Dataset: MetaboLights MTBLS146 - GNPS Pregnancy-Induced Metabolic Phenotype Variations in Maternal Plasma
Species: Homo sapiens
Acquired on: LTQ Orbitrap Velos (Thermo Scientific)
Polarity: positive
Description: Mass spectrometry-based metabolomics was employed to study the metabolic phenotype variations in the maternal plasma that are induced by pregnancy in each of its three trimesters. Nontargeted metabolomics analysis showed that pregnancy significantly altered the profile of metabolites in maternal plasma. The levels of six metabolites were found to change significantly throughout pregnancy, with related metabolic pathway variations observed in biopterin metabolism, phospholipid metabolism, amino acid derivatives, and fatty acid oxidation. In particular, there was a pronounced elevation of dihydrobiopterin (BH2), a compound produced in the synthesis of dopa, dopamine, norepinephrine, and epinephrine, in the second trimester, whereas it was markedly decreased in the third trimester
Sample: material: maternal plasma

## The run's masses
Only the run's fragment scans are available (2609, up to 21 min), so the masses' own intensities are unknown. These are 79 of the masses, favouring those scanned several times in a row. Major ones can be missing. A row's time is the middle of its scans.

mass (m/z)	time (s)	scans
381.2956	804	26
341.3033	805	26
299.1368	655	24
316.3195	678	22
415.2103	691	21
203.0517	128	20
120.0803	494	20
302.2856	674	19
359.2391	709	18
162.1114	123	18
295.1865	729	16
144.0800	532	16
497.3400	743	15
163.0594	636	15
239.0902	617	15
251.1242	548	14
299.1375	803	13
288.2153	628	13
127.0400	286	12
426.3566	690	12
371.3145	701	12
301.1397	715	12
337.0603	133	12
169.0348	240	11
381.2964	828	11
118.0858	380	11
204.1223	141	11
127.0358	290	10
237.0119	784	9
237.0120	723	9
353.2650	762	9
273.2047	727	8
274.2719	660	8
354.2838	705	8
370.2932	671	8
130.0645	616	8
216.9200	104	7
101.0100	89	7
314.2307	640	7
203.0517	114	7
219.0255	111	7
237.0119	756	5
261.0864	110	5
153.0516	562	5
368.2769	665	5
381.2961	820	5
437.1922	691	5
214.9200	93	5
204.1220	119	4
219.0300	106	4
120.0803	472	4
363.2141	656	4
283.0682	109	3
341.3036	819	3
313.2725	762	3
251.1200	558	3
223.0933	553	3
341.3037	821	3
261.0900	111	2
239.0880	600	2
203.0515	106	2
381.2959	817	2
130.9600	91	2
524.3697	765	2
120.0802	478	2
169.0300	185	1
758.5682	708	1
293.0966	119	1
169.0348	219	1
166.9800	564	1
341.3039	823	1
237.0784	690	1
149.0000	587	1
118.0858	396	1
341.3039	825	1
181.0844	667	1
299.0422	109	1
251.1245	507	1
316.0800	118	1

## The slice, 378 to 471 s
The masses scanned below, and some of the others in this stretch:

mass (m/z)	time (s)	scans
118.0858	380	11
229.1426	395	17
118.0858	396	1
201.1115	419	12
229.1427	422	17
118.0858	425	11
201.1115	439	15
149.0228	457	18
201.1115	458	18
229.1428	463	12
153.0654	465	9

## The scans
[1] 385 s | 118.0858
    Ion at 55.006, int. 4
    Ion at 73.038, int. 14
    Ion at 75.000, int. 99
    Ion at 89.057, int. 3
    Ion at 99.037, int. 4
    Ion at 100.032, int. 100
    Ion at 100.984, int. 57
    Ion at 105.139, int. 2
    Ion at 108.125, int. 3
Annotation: Tentative composition C5H12NO2+. Much of the strong signal is not assigned to this ion.

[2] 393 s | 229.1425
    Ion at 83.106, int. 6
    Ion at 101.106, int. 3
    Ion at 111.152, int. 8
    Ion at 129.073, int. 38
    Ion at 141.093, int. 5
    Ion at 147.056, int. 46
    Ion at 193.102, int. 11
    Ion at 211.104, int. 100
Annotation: Tentative composition C12H21O4+. This scan alone may not settle the call. Much of the strong signal is not assigned to this ion.

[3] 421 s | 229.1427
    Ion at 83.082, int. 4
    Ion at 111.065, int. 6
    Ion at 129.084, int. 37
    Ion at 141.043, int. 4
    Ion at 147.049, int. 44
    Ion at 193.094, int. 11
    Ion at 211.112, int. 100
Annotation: Tentative composition C12H21O4+. This scan alone may not settle the call. Much of the strong signal is not assigned to this ion.

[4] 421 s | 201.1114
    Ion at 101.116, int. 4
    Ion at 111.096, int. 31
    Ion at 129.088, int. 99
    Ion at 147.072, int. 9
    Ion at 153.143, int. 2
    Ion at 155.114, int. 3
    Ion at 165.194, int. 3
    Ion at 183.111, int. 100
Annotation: Tentative composition C10H17O4+. This scan alone may not settle the call. Much of the strong signal is not assigned to this ion.

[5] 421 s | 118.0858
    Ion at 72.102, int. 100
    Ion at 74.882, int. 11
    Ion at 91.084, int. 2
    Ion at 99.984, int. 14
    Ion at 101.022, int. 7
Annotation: Tentative composition C5H12NO2+. This scan alone may not settle the call. Much of the strong signal is not assigned to this ion.

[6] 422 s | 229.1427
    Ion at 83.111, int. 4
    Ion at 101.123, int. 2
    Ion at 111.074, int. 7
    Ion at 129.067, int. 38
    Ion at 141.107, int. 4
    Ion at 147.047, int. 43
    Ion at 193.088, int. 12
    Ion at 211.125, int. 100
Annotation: Tentative composition C12H21O4+. This scan alone may not settle the call. Much of the strong signal is not assigned to this ion.

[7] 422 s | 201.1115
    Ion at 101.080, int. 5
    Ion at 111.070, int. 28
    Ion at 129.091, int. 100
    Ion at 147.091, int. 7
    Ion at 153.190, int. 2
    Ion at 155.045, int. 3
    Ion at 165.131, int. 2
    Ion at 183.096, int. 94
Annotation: Tentative composition C10H17O4+. This scan alone may not settle the call. Much of the strong signal is not assigned to this ion.

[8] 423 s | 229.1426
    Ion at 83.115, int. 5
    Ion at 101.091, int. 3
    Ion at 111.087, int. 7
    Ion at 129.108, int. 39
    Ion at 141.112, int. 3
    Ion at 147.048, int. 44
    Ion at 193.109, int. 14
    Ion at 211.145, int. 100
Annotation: Tentative composition C12H21O4+. This scan alone may not settle the call. Much of the strong signal is not assigned to this ion.

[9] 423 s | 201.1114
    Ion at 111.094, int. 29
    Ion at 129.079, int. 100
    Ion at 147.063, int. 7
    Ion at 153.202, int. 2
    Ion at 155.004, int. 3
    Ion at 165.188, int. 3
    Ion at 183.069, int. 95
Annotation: Tentative composition C10H17O4+. This scan alone may not settle the call. Much of the strong signal is not assigned to this ion.

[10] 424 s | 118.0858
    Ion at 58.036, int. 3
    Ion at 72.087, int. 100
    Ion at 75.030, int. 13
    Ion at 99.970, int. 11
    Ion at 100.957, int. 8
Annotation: Tentative composition C5H12NO2+. Much of the strong signal is not assigned to this ion.

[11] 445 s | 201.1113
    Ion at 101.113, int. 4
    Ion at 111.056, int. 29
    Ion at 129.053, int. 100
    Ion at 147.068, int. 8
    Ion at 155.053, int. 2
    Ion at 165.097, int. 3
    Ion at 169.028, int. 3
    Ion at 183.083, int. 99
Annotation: Tentative composition C10H17O4+. This scan alone may not settle the call. Much of the strong signal is not assigned to this ion.

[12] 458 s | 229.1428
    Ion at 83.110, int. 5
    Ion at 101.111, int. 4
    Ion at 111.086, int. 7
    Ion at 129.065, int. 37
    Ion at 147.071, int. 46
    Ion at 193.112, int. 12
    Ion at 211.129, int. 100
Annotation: Likely formula C12H20O4 ([M+H]+, ion C12H21O4+).

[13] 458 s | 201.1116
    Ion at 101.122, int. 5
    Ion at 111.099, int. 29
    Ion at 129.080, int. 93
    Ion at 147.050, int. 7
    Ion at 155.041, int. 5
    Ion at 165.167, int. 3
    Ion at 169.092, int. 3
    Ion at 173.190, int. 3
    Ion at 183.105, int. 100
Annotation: Tentative composition C10H17O4+. This scan alone may not settle the call. Much of the strong signal is not assigned to this ion.

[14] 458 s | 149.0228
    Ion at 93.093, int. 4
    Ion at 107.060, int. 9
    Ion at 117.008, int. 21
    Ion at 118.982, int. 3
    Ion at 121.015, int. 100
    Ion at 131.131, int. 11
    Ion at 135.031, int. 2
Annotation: Tentative composition C8H5O3+. This scan alone may not settle the call. Much of the strong signal is not assigned to this ion.

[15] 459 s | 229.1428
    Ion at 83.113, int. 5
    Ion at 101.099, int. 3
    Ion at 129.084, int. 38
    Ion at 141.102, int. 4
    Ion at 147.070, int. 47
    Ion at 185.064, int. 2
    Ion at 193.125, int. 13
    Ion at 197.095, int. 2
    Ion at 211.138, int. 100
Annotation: Tentative composition C12H21O4+. This scan alone may not settle the call. Much of the strong signal is not assigned to this ion.

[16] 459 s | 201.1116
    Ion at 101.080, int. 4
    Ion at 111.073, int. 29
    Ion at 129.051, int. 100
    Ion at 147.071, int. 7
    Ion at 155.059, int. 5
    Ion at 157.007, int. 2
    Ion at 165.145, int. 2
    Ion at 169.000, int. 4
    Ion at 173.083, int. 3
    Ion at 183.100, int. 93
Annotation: Tentative composition C10H17O4+. This scan alone may not settle the call. Much of the strong signal is not assigned to this ion.

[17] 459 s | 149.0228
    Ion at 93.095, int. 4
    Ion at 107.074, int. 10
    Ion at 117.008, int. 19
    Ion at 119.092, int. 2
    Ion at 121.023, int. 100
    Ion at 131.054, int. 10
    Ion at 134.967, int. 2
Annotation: Tentative composition C8H5O3+. This scan alone may not settle the call. Much of the strong signal is not assigned to this ion.

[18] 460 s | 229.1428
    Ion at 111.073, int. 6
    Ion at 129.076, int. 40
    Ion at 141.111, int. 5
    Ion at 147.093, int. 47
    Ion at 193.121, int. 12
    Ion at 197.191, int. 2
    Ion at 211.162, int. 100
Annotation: Tentative composition C12H21O4+. This scan alone may not settle the call. Much of the strong signal is not assigned to this ion.

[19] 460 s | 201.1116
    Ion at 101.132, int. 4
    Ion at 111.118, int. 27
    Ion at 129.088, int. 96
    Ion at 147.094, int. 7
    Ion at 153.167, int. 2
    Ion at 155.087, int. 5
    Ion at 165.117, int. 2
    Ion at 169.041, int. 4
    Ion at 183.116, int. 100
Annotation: Tentative composition C10H17O4+. This scan alone may not settle the call. Much of the strong signal is not assigned to this ion.

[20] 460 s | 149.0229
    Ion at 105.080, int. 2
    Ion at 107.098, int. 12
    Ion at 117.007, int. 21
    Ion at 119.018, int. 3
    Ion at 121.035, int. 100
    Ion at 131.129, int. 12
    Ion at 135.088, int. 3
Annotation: Tentative composition C8H5O3+. This scan alone may not settle the call. Much of the strong signal is not assigned to this ion.

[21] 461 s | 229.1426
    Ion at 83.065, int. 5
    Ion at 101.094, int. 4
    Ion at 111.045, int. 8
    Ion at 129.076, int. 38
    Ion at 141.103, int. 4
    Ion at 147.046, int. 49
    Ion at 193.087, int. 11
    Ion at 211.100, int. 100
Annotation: The ion is C12H21O4+. This scan alone may not settle the call. Much of the strong signal is not assigned to this ion.

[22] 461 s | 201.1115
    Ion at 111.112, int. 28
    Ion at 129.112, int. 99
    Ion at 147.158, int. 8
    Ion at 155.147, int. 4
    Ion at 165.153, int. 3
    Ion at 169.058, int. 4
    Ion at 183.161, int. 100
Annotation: Tentative composition C10H17O4+. This scan alone may not settle the call. Much of the strong signal is not assigned to this ion.

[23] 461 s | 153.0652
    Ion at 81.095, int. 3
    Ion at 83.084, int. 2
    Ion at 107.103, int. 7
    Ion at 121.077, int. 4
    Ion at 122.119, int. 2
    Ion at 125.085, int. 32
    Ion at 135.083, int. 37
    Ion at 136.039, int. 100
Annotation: Likely formula C7H8N2O2 ([M+H]+, ion C7H9N2O2+). Confidence 0.89.
Possible structures for C7H8N2O2 [M+H]+ (probability): N1-Methyl-4-pyridone-3-carboxamide, Cn1ccc(=O)c(C(N)=O)c1 (28%); not listed (72%)
Fragment ions: 136.039 C7H6NO2+ loss of NH3

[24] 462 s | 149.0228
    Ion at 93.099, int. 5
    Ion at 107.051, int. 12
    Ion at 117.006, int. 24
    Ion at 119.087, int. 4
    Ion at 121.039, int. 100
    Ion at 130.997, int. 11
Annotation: Tentative composition C8H5O3+. This scan alone may not settle the call. Much of the strong signal is not assigned to this ion.

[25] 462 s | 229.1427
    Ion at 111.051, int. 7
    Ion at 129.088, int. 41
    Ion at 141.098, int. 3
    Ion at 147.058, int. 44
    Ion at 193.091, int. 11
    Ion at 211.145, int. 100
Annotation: The ion is C12H21O4+. This scan alone may not settle the call. Much of the strong signal is not assigned to this ion.

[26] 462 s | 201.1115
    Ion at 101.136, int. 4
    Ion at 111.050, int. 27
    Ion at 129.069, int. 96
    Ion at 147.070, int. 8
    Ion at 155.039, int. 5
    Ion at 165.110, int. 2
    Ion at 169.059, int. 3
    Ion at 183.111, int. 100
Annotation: Tentative composition C10H17O4+. This scan alone may not settle the call. Much of the strong signal is not assigned to this ion.

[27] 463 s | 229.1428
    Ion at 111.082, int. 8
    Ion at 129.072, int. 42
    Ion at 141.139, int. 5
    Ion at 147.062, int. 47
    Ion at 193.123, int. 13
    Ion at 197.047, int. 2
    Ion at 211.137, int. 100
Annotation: Tentative composition C12H21O4+. This scan alone may not settle the call. Much of the strong signal is not assigned to this ion.

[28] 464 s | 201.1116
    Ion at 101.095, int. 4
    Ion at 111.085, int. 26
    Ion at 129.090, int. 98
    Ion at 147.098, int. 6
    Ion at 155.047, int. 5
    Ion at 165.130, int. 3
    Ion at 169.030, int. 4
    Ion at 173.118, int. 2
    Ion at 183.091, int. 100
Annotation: Tentative composition C10H17O4+. This scan alone may not settle the call. Much of the strong signal is not assigned to this ion.

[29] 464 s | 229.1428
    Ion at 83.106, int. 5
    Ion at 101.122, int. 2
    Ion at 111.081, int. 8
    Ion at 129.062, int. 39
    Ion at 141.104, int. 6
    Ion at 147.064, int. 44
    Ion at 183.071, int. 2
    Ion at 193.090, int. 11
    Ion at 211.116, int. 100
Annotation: Tentative composition C12H21O4+. This scan alone may not settle the call. Much of the strong signal is not assigned to this ion.

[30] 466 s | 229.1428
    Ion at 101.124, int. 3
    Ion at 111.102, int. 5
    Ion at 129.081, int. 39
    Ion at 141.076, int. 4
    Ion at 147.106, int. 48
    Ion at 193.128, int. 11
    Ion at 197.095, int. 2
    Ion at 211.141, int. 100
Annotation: Tentative composition C12H21O4+. This scan alone may not settle the call. Much of the strong signal is not assigned to this ion.

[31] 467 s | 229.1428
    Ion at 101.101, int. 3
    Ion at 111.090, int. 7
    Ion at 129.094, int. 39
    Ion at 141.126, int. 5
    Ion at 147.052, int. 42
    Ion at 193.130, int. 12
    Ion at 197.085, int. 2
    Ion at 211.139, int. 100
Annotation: The ion is C12H21O4+. This scan alone may not settle the call. Much of the strong signal is not assigned to this ion.

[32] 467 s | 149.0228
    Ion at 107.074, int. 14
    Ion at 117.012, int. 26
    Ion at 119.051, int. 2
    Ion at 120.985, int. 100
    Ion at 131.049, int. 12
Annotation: Tentative composition C8H5O3+. This scan alone may not settle the call. Much of the strong signal is not assigned to this ion.

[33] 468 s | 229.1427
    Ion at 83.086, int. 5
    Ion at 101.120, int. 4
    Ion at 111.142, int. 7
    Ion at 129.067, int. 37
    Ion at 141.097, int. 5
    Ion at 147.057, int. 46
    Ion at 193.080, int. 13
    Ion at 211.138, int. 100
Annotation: Tentative composition C12H21O4+. This scan alone may not settle the call. Much of the strong signal is not assigned to this ion.

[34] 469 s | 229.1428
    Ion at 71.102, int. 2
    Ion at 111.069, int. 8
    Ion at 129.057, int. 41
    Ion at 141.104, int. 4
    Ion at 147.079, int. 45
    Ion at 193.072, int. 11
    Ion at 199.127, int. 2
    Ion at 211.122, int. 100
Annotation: Tentative composition C12H21O4+. This scan alone may not settle the call. Much of the strong signal is not assigned to this ion.

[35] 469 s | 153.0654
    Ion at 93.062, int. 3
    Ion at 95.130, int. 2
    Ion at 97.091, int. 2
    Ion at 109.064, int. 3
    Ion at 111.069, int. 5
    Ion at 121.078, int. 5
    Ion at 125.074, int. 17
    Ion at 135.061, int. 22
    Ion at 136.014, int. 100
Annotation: Tentative composition C7H9N2O2+. This scan alone may not settle the call. Much of the strong signal is not assigned to this ion.

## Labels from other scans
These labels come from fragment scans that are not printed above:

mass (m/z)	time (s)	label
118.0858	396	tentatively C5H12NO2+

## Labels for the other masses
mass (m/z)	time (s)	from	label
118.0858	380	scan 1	tentatively C5H12NO2+ (the spectrum may be mixed)
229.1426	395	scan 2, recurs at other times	tentatively C12H21O4+ (the spectrum may be mixed) (perhaps background, or a peak's tail)
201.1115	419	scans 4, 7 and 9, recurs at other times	tentatively C10H17O4+ (the spectrum may be mixed) (perhaps background, or a peak's tail)
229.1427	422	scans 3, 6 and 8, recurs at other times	tentatively C12H21O4+ (the spectrum may be mixed) (perhaps background, or a peak's tail)
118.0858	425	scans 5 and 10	tentatively C5H12NO2+ (the spectrum may be mixed)
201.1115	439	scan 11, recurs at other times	tentatively C10H17O4+ (the spectrum may be mixed) (perhaps background, or a peak's tail)
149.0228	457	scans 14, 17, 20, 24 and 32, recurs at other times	tentatively C8H5O3+ (the spectrum may be mixed) (perhaps background, or a peak's tail)
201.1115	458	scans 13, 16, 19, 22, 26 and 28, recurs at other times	tentatively C10H17O4+ (the spectrum may be mixed) (perhaps background, or a peak's tail)
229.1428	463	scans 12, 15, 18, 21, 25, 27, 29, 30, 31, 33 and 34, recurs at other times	probably C12H20O4 [M+H]+ (perhaps background, or a peak's tail)
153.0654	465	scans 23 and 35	probably C7H8N2O2 [M+H]+